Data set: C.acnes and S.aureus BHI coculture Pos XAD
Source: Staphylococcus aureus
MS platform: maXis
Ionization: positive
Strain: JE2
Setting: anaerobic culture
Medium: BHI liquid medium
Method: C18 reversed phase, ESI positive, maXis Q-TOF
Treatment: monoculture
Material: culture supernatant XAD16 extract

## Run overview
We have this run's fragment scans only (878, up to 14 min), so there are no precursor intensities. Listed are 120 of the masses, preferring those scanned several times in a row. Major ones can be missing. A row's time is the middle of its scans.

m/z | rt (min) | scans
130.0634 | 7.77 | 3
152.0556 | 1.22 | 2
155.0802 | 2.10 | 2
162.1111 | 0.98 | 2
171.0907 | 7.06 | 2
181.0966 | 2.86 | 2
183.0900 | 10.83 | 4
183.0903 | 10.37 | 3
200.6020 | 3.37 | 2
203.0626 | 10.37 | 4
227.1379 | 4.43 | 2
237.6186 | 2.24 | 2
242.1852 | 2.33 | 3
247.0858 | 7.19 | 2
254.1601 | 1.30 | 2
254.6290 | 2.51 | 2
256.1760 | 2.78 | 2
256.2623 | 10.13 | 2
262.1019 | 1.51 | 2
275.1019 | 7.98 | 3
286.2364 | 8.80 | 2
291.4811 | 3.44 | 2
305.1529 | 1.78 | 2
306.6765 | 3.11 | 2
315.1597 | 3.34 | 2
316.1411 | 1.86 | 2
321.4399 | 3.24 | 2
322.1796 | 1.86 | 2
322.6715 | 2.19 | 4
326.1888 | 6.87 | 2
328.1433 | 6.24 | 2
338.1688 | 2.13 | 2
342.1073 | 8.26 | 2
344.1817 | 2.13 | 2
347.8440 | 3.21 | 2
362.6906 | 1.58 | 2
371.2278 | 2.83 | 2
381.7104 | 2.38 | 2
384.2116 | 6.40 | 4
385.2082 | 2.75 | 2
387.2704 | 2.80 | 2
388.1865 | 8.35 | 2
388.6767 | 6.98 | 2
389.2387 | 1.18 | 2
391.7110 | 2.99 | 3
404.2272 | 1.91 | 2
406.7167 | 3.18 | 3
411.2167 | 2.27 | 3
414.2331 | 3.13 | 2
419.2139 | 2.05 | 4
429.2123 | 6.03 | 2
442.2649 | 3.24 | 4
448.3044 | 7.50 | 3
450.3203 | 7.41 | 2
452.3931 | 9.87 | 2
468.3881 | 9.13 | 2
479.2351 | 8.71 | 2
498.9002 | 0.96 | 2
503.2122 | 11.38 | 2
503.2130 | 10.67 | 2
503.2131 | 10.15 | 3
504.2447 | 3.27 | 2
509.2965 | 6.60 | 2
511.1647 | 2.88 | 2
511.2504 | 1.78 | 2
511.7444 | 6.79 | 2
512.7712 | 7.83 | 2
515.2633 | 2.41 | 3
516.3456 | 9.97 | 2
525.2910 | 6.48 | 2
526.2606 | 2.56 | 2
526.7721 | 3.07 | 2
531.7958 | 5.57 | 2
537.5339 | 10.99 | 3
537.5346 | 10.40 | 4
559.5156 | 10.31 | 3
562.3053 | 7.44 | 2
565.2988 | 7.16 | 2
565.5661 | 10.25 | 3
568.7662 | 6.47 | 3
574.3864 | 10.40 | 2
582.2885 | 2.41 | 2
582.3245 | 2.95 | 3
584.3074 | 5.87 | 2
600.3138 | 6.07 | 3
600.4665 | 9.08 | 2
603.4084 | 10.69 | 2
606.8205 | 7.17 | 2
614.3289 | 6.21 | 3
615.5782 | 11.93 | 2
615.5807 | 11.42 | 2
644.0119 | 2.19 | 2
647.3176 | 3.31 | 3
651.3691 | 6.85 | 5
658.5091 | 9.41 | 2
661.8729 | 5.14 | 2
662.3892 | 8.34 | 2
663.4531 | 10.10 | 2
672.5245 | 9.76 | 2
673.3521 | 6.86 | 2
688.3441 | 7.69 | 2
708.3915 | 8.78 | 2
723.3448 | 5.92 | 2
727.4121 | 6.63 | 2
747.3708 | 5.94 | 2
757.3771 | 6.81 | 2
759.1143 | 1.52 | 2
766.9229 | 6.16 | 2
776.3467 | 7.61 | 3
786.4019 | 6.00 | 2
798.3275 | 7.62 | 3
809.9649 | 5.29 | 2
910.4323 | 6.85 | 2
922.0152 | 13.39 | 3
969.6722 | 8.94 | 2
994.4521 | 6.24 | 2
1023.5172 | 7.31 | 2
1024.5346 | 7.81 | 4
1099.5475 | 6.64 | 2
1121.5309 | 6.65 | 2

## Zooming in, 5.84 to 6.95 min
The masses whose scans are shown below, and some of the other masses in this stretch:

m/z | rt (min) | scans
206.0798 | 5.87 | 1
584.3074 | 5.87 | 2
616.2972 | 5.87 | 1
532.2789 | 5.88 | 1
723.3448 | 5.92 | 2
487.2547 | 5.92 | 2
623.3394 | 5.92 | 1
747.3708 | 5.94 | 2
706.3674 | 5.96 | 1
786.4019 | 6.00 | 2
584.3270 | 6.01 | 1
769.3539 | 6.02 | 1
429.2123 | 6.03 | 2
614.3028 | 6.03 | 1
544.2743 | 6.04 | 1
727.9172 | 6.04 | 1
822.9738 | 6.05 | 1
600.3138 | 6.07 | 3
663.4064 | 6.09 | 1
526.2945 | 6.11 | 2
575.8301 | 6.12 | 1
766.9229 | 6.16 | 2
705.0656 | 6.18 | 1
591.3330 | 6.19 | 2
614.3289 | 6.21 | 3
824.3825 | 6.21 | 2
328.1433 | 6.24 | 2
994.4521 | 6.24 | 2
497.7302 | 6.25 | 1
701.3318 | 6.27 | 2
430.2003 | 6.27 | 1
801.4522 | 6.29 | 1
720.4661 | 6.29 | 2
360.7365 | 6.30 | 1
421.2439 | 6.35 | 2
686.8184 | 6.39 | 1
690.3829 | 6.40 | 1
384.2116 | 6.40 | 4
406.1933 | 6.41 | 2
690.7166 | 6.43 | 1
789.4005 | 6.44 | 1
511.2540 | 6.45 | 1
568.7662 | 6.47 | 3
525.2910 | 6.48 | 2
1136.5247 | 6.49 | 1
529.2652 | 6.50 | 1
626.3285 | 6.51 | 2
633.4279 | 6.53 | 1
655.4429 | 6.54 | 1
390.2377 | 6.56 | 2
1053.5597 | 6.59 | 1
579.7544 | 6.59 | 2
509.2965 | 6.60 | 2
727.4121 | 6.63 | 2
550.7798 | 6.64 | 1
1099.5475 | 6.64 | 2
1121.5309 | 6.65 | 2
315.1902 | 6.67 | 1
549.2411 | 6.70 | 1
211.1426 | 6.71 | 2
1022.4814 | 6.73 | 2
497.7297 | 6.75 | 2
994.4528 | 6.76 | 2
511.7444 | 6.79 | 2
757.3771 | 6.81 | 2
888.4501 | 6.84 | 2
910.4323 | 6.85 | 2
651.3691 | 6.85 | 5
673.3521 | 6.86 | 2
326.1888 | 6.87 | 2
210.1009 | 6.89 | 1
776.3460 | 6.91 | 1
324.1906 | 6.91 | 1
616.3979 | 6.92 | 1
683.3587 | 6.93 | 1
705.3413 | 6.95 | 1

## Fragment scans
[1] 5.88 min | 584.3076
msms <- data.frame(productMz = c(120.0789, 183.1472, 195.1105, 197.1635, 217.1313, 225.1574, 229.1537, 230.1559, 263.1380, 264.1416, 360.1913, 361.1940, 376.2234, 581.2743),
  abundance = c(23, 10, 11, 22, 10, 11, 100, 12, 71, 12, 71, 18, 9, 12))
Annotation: Ion formula probably C30H42N5O7+. Estimated probability 0.64.
Peaks: m/z 120.0789 C8H10N+; m/z 183.1472 C10H19N2O+; m/z 195.1105 C10H15N2O2+; m/z 197.1635 C11H21N2O+; m/z 217.1313 C13H17N2O+; m/z 225.1574 C12H21N2O2+; m/z 229.1537 C11H21N2O3+; m/z 263.1380 C14H19N2O3+; m/z 376.2234 C25H30NO2+

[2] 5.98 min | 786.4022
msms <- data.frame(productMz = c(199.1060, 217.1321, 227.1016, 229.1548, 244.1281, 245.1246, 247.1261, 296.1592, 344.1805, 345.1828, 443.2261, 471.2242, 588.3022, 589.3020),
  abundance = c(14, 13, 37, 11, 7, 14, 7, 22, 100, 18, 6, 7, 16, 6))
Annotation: Ion C38H56N7O11+, likely [M+H]+ of C38H55N7O11; structure open. Estimated probability 0.81.
Peaks: m/z 199.1060 C9H15N2O3+; m/z 217.1321 C13H17N2O+; m/z 229.1548 C14H19N3+•; m/z 247.1261 C10H19N2O5+; m/z 344.1805 C16H22N7O2+; m/z 443.2261 C23H31N4O5+; m/z 588.3022 C34H42N3O6+

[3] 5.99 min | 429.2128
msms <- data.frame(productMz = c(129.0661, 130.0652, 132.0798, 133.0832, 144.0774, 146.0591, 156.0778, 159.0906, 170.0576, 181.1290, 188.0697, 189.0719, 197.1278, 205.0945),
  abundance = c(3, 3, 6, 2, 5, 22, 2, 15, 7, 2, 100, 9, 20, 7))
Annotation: Ion C22H29N4O5+, likely [M+H]+ of C22H28N4O5; structure open. Estimated probability 0.85.
Peaks: m/z 132.0798 C9H10N+; m/z 146.0591 C9H8NO+; m/z 159.0906 C10H11N2+; m/z 188.0697 C11H10NO2+; m/z 197.1278 C10H17N2O2+

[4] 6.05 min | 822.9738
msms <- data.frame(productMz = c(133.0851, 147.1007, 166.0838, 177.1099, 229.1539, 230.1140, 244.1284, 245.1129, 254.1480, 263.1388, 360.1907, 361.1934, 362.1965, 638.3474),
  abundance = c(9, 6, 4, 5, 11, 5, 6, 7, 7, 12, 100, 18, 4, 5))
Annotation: Low-mass fragments fit 147.1007 C7H15O3+, 133.0851 C6H13O3+.

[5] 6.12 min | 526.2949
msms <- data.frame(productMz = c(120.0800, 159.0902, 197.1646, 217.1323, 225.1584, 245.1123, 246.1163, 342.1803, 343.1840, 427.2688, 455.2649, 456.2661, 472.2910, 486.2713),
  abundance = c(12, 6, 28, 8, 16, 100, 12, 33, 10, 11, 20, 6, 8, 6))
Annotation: Low-mass fragments fit 159.0902 C10H11N2+, 120.0800 C8H10N+.

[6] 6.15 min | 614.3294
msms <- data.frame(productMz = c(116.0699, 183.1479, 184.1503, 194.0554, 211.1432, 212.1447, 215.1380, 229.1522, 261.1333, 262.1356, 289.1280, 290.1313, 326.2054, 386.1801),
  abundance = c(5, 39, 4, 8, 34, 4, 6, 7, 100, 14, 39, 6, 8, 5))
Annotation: Ion formula probably C30H44N7O7+. Estimated probability 0.57.
Peaks: m/z 116.0699 C5H10NO2+; m/z 183.1479 C10H19N2O+; m/z 194.0554 C8H8N3O3+; m/z 211.1432 C11H19N2O2+; m/z 215.1380 C10H19N2O3+; m/z 229.1522 C11H21N2O3+; m/z 261.1333 C13H17N4O2+; m/z 289.1280 C14H17N4O3+; m/z 386.1801 C19H24N5O4+

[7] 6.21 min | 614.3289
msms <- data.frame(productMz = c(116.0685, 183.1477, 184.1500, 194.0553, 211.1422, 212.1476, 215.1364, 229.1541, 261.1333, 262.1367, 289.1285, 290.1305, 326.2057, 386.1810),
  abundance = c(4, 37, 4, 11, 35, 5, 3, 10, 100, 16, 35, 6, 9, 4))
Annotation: Ion formula probably C30H44N7O7+. Estimated probability 0.57.
Peaks: m/z 183.1477 C10H19N2O+; m/z 194.0553 C8H8N3O3+; m/z 211.1422 C11H19N2O2+; m/z 261.1333 C13H17N4O2+; m/z 289.1285 C16H19NO4+•

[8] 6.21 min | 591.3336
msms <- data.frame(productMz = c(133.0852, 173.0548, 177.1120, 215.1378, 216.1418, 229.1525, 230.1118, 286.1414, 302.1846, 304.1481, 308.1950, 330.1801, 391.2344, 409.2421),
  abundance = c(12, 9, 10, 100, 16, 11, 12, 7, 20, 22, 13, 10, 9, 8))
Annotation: Low-mass fragments fit 173.0548 C6H9N2O4+, 133.0852 C6H13O3+.

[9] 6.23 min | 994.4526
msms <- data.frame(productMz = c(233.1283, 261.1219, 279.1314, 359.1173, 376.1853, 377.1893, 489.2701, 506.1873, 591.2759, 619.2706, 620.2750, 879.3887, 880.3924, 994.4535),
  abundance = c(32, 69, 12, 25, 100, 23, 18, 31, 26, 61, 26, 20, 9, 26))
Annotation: Ion formula probably C47H64N9O15+. Estimated probability 0.61.
Peaks: m/z 261.1219 C14H17N2O3+; m/z 279.1314 C14H19N2O4+; m/z 879.3887 C38H57N9O15+•; m/z 994.4535 C47H64N9O15+ (precursor)

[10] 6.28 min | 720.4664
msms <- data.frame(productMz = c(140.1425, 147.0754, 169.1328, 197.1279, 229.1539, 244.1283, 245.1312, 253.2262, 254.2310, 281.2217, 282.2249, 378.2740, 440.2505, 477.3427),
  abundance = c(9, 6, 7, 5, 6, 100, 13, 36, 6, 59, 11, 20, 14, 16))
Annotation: Low-mass fragments fit 169.1328 C9H17N2O+, 147.0754 C5H11N2O3+, 140.1425 C9H18N+.

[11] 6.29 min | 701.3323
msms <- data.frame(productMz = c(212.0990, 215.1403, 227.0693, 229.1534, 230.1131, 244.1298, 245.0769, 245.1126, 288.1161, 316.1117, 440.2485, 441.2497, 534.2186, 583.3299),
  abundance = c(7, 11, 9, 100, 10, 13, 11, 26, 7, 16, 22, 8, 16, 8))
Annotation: Tentative formulas, best first: C37H48F3N4O4S+, score 0.38.

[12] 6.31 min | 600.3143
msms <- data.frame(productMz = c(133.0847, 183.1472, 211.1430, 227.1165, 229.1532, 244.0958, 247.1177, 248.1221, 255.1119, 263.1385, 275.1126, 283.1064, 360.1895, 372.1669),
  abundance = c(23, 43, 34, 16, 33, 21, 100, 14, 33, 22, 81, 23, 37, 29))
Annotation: Ion formula probably C29H42N7O7+. Estimated probability 0.51.
Peaks: m/z 183.1472 C10H19N2O+; m/z 211.1430 C11H19N2O2+; m/z 227.1165 C14H15N2O+; m/z 229.1532 C11H21N2O3+; m/z 244.0958 C14H14NO3+; m/z 247.1177 C12H15N4O2+; m/z 275.1126 C13H15N4O3+; m/z 283.1064 C16H15N2O3+

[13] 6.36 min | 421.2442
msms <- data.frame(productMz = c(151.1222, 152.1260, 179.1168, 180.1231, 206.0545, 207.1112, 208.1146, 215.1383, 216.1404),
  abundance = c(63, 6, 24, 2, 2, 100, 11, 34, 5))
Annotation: Ion C21H33N4O5+, likely [M+H]+ of C21H32N4O5; structure open. Estimated probability 0.82. Class: Carboxylic acids and derivatives.
Peaks: m/z 151.1222 C9H15N2+; m/z 179.1168 C10H15N2O+; m/z 207.1112 C11H15N2O2+; m/z 215.1383 C10H19N2O3+

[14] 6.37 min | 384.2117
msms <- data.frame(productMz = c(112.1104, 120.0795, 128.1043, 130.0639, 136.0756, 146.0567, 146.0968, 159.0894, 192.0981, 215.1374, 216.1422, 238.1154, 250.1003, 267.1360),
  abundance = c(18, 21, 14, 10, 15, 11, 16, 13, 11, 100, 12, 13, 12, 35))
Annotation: Ion formula probably C18H30N3O6+. Estimated probability 0.82.
Peaks: m/z 112.1104 C7H14N+; m/z 120.0795 C8H10N+; m/z 130.0639 C9H8N+; m/z 136.0756 C8H10NO+; m/z 215.1374 C10H19N2O3+

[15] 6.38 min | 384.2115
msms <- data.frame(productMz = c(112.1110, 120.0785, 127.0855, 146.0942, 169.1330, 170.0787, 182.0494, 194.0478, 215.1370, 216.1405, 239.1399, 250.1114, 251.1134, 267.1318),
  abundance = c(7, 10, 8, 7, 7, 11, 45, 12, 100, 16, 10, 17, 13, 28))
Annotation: Ion formula probably C18H30N3O6+. This scan alone may not settle the call. Estimated probability 0.81.
Peaks: m/z 112.1110 C7H14N+; m/z 127.0855 C6H11N2O+; m/z 169.1330 C9H17N2O+; m/z 215.1370 C10H19N2O3+; m/z 251.1134 C13H17NO4+•; m/z 267.1318 C13H19N2O4+

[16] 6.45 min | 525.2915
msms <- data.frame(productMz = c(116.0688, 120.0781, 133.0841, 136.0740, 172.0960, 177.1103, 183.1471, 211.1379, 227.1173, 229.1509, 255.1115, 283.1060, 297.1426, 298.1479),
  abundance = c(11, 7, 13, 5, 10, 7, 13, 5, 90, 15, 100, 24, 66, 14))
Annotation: Ion formula probably C25H41N4O8+. Estimated probability 0.61.
Peaks: m/z 133.0841 C6H13O3+; m/z 136.0740 C8H10NO+; m/z 172.0960 C8H14NO3+; m/z 177.1103 C8H17O4+; m/z 183.1471 C10H19N2O+; m/z 211.1379 C6H19N4O4+; m/z 255.1115 C15H15N2O2+; m/z 283.1060 C16H15N2O3+; m/z 297.1426 C14H21N2O5+

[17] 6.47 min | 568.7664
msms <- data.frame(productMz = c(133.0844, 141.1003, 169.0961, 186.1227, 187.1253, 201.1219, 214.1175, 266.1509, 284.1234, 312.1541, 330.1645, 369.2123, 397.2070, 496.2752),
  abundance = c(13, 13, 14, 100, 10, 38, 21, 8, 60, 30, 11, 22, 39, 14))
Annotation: Low-mass fragments fit 169.0961 C8H13N2O2+.

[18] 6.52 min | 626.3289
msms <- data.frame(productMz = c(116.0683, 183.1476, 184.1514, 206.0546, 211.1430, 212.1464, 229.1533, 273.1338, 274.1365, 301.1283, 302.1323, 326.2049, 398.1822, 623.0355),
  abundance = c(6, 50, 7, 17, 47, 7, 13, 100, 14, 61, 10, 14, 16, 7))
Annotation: Ion C31H44N7O7+, likely [M+H]+ of C31H43N7O7; structure open. Estimated probability 0.85.
Peaks: m/z 183.1476 C10H19N2O+; m/z 206.0546 C9H8N3O3+; m/z 211.1430 C11H19N2O2+; m/z 229.1533 C11H21N2O3+; m/z 273.1338 C16H19NO3+•; m/z 326.2049 C16H28N3O4+

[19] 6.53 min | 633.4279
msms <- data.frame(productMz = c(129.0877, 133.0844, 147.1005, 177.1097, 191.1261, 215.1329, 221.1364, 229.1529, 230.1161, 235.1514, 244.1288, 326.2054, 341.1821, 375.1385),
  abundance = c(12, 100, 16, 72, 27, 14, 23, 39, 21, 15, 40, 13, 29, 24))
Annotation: Low-mass fragments fit 147.1005 C7H15O3+.

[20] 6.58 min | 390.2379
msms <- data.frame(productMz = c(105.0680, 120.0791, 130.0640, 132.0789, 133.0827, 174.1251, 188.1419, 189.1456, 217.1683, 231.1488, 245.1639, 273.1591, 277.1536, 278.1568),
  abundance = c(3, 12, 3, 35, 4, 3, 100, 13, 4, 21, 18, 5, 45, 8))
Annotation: Ion formula probably C21H32N3O4+. Estimated probability 0.78.
Peaks: m/z 120.0791 C8H10N+; m/z 132.0789 C9H10N+; m/z 188.1419 C13H18N+; m/z 217.1683 C14H21N2+; m/z 245.1639 C15H21N2O+; m/z 277.1536 C15H21N2O3+

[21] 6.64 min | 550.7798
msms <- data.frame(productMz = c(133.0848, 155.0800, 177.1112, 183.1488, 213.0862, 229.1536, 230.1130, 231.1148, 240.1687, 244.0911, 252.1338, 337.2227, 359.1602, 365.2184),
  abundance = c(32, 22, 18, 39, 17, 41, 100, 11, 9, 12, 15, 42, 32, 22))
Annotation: Low-mass fragments fit 155.0800 C7H11N2O2+, 133.0848 C6H13O3+. Often a marker: 133.0848 (polyethylene glycol unit); isomers are possible.

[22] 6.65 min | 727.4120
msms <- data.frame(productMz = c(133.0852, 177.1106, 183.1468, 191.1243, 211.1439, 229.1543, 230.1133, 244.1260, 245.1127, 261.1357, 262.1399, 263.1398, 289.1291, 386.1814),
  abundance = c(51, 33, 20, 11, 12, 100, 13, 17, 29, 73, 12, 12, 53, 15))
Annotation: Low-mass fragments fit 133.0852 C6H13O3+. Often a marker: 133.0852 (polyethylene glycol unit); isomers are possible.

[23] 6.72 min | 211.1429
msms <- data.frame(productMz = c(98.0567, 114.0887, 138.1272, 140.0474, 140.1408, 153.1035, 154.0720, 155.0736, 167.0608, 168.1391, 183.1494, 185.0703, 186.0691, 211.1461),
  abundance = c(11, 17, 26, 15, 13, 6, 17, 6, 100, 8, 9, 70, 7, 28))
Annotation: Ion formula probably C11H19N2O2+. The call may need more than this one scan. Some main peaks are unassigned, so the spectrum may be mixed.

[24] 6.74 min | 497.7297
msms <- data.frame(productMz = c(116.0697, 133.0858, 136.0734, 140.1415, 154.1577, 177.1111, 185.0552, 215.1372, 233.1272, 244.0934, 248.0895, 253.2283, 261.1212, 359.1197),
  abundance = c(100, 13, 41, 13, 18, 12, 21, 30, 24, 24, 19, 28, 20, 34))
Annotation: Low-mass fragments fit 154.1577 C10H20N+, 116.0697 C5H10NO2+.

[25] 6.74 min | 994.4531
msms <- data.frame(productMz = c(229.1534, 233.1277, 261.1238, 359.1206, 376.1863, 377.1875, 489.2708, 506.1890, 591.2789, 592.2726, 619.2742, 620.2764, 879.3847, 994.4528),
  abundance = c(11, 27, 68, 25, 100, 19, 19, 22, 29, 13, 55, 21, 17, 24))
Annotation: Ion formula probably C47H64N9O15+. Estimated probability 0.61.
Peaks: m/z 229.1534 C11H21N2O3+; m/z 359.1206 C18H19N2O6+; m/z 994.4528 C47H64N9O15+ (precursor)

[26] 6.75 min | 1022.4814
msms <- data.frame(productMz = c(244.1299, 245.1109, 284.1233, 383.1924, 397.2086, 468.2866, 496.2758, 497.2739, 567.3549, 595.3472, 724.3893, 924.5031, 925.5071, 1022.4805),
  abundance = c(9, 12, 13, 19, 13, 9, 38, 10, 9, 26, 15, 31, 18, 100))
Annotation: Neutral losses: H3PO4 to 924.5031.

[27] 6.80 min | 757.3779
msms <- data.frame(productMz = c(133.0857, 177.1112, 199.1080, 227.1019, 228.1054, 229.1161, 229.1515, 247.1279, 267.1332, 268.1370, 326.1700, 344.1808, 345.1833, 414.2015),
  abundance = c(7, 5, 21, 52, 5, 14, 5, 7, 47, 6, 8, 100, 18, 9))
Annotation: Ion formula probably C37H53N6O11+. Estimated probability 0.78.
Peaks: m/z 199.1080 C12H13N3+•; m/z 227.1019 C11H11N6+; m/z 229.1161 C10H17N2O4+; m/z 267.1332 C14H15N6+

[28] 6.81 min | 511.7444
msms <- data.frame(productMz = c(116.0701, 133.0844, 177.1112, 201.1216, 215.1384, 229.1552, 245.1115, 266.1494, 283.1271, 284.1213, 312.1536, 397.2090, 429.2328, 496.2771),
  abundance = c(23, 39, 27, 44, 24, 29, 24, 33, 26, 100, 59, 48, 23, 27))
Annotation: Low-mass fragments fit 116.0701 C5H10NO2+.

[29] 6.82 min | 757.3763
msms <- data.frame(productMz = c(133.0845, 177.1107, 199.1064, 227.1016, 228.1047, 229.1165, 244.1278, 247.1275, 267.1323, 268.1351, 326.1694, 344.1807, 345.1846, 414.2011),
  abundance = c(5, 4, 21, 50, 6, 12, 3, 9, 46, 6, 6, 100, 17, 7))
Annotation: Ion formula probably C37H53N6O11+. Estimated probability 0.78.
Peaks: m/z 199.1064 C9H15N2O3+; m/z 229.1165 C10H17N2O4+; m/z 326.1694 C15H24N3O5+

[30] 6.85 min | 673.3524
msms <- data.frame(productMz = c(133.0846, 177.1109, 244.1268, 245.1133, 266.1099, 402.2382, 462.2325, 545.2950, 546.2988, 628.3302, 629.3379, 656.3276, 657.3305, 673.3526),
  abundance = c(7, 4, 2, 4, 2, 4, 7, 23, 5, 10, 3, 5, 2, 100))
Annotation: Low-mass fragments fit 133.0846 C6H13O3+. Often a marker: 133.0846 (polyethylene glycol unit); isomers are possible.

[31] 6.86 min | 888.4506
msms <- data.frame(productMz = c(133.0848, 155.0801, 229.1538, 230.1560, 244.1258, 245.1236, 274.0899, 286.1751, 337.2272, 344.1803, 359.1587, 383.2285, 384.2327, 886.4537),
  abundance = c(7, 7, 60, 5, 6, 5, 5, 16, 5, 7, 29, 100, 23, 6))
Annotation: Low-mass fragments fit 155.0801 C7H11N2O2+, 133.0848 C6H13O3+.

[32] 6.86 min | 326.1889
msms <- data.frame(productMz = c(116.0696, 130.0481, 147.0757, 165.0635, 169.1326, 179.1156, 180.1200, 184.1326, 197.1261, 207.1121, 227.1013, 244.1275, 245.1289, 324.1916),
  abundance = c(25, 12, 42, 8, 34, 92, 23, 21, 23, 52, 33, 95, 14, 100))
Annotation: Low-mass fragments fit 169.1326 C9H17N2O+, 116.0696 C5H10NO2+.

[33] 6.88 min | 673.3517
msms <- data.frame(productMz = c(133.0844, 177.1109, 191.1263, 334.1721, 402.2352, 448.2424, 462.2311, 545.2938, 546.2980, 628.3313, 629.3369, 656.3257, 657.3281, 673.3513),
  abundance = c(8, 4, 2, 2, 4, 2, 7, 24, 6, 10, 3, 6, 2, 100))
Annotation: Ion C31H50N6NaO9+, likely [M+Na]+ of C31H50N6O9; structure open. Estimated probability 0.76.
Peaks: m/z 191.1263 C9H19O4+; m/z 402.2352 C22H32N3O4+; m/z 545.2938 C28H41N4O7+; m/z 673.3513 C31H50N6NaO9+ (precursor)

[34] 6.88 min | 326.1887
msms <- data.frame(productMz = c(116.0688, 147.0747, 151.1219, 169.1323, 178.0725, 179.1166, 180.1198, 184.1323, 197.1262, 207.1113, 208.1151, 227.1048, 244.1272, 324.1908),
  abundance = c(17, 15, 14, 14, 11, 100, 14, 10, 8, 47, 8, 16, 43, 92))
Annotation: Low-mass fragments fit 169.1323 C9H17N2O+, 151.1219 C9H15N2+, 147.0747 C5H11N2O3+.

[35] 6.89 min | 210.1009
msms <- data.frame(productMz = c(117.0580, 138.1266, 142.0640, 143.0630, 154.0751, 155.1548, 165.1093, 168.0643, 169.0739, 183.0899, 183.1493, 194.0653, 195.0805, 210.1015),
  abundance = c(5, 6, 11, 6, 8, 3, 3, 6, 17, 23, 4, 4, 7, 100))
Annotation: Ion formula probably C13H12N3+. The call may need more than this one scan.

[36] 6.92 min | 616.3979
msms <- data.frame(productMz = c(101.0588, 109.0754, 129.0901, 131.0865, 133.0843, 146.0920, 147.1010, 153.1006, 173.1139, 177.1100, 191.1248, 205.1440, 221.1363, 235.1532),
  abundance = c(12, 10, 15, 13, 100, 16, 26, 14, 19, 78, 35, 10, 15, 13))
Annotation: Low-mass fragments fit 147.1010 C7H15O3+, 129.0901 C7H13O2+, 109.0754 C6H9N2+, 101.0588 C5H9O2+.

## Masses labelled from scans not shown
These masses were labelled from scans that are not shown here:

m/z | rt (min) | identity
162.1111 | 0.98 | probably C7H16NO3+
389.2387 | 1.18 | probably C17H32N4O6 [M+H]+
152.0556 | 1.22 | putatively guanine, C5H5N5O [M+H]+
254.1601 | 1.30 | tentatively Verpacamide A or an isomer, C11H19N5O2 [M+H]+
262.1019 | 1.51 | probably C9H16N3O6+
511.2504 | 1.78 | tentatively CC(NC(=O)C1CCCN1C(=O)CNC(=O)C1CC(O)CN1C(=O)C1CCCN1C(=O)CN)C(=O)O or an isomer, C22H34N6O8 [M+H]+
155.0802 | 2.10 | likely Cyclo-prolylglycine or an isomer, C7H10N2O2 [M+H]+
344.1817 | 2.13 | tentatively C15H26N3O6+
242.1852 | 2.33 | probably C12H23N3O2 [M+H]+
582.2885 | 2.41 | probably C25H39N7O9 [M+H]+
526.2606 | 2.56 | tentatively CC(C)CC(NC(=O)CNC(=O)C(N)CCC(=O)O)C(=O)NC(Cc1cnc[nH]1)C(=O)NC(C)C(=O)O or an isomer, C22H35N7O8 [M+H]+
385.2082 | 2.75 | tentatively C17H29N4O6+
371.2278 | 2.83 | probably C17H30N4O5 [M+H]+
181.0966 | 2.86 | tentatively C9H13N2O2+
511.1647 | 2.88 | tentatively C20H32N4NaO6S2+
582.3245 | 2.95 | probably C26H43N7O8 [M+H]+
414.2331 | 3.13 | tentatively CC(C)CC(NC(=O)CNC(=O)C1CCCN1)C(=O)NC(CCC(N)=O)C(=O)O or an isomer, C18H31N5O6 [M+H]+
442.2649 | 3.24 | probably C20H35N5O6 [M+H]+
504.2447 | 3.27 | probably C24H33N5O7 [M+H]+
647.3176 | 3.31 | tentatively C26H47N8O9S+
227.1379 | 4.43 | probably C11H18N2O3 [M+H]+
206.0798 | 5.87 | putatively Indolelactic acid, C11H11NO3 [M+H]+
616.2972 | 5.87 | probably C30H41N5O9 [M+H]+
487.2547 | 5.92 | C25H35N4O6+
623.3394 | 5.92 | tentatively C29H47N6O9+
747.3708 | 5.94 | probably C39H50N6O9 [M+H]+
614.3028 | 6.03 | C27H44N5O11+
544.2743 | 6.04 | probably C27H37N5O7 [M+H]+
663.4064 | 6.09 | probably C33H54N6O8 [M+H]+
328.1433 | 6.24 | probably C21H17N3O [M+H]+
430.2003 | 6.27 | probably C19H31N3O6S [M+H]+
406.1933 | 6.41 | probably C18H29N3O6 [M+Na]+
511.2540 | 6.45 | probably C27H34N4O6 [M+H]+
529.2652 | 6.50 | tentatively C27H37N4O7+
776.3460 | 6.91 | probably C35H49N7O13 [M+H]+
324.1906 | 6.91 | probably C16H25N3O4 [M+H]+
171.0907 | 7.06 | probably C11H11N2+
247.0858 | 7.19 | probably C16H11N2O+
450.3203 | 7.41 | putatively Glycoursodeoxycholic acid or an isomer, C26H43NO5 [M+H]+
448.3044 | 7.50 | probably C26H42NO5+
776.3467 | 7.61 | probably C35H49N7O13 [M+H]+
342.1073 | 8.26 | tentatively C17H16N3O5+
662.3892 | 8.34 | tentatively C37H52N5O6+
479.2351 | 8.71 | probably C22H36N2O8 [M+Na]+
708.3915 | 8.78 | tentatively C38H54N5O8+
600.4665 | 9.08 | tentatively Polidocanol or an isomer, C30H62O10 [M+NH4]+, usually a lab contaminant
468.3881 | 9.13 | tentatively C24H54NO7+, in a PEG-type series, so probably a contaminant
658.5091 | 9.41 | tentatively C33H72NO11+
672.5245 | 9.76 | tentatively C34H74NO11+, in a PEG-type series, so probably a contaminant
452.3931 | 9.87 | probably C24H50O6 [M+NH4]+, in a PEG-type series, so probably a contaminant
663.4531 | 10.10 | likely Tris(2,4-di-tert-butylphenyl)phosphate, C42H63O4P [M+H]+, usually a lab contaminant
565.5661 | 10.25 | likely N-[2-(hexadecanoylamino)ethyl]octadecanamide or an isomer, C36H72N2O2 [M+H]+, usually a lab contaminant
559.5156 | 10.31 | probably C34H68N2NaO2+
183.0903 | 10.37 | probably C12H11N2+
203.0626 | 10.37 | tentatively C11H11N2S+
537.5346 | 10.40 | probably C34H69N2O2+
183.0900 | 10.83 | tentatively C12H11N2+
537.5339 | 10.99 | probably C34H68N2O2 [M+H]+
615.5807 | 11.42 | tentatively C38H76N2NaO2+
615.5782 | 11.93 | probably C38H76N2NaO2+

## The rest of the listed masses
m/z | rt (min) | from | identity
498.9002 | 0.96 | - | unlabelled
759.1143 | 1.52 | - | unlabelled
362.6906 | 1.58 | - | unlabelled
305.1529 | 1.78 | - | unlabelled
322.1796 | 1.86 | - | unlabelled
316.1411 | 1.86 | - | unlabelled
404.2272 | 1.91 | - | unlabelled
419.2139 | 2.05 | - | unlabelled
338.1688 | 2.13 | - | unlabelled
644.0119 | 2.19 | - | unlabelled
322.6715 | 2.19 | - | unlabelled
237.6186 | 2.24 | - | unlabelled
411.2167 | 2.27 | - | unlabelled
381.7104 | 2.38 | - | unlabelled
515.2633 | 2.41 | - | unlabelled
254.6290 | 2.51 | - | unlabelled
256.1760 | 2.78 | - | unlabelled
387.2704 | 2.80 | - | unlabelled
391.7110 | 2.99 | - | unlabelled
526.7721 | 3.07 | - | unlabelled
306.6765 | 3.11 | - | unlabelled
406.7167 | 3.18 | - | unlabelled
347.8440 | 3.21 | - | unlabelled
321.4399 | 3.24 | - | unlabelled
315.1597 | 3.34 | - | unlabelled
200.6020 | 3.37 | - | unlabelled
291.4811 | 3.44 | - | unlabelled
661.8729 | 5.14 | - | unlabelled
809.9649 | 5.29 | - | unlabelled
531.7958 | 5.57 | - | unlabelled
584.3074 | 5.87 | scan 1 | tentatively C30H42N5O7+
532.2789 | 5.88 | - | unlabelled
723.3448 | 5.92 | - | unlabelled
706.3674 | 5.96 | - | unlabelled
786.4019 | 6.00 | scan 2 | probably C38H55N7O11 [M+H]+
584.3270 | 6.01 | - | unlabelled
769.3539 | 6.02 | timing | probably [M+Na]+ of the molecule that gives 747.3708 (C39H50N6O9)
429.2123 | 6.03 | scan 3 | probably C22H28N4O5 [M+H]+
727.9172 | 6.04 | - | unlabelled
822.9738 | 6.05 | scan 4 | unlabelled
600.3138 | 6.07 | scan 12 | tentatively C29H42N7O7+
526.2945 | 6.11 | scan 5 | unlabelled
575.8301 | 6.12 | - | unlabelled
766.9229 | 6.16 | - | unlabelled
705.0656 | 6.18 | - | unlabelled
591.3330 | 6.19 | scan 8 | unlabelled
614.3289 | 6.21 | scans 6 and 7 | tentatively C30H44N7O7+
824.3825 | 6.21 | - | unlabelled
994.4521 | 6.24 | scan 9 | tentatively C47H64N9O15+
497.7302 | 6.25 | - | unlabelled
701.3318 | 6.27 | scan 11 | unlabelled
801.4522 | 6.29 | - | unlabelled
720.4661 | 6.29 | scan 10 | unlabelled
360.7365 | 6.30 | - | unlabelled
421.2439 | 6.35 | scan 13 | probably C21H32N4O5 [M+H]+
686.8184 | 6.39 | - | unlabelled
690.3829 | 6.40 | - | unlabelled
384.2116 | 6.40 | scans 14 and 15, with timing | probably [M+H]+ of the molecule that gives 406.1933 (C18H29N3O6)
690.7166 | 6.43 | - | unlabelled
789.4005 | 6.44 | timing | probably [2M+Na]+ of the molecule that gives 406.1933 (C18H29N3O6)
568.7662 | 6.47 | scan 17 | unlabelled
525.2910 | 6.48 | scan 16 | tentatively C25H41N4O8+
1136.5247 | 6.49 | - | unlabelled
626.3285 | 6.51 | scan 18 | probably C31H43N7O7 [M+H]+
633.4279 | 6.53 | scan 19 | unlabelled
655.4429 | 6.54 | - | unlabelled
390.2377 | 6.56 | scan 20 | tentatively C21H32N3O4+
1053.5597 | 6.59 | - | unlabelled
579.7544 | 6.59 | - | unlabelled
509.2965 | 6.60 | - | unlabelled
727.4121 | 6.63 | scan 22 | unlabelled
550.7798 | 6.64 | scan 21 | unlabelled
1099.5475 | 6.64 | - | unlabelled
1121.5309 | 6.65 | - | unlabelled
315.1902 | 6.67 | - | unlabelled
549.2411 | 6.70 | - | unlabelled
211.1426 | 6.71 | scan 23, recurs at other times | tentatively C11H19N2O2+ (the spectrum may be mixed) (perhaps background, or a peak's tail)
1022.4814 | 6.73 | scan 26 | unlabelled
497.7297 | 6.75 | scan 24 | unlabelled
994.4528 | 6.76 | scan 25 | tentatively C47H64N9O15+
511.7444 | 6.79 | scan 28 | unlabelled
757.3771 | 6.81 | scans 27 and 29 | tentatively C37H53N6O11+
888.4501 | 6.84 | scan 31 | unlabelled
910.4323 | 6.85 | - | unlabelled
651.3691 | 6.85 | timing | probably [M+H]+ of the molecule that gives 673.3521 (C31H50N6O9)
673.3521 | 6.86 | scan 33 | probably C31H50N6O9 [M+Na]+
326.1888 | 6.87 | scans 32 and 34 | unlabelled
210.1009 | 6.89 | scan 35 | tentatively C13H12N3+
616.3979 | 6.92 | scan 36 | unlabelled
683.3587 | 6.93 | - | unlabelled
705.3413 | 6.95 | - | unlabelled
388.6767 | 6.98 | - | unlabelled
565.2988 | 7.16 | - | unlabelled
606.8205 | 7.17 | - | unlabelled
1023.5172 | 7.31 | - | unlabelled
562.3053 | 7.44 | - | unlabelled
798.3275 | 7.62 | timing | probably [M+Na]+ of the molecule that gives 776.3467 (C35H49N7O13)
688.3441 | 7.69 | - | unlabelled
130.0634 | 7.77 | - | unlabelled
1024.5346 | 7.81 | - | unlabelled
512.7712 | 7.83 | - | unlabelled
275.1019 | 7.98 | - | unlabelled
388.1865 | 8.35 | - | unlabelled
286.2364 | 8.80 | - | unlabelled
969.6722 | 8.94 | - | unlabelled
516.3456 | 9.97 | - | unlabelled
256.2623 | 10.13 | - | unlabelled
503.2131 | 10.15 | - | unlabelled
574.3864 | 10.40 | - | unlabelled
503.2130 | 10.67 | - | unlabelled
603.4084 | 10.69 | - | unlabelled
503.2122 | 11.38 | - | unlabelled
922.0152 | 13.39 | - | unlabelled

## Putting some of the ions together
- At 5.94 min, 2 masses probably come from one molecule, C39H50N6O9: 747.3708 [M+H]+ and 769.3539 [M+Na]+.
- At 6.41 min, 3 masses probably come from one molecule, C18H29N3O6: 406.1933 [M+Na]+, 384.2116 [M+H]+ and 789.4005 [2M+Na]+.
- At 6.86 min, 2 masses probably come from one molecule, C31H50N6O9: 673.3521 [M+Na]+ and 651.3691 [M+H]+.
- At 7.61 min, 2 masses probably come from one molecule, C35H49N7O13: 776.3467 [M+H]+ and 798.3275 [M+Na]+.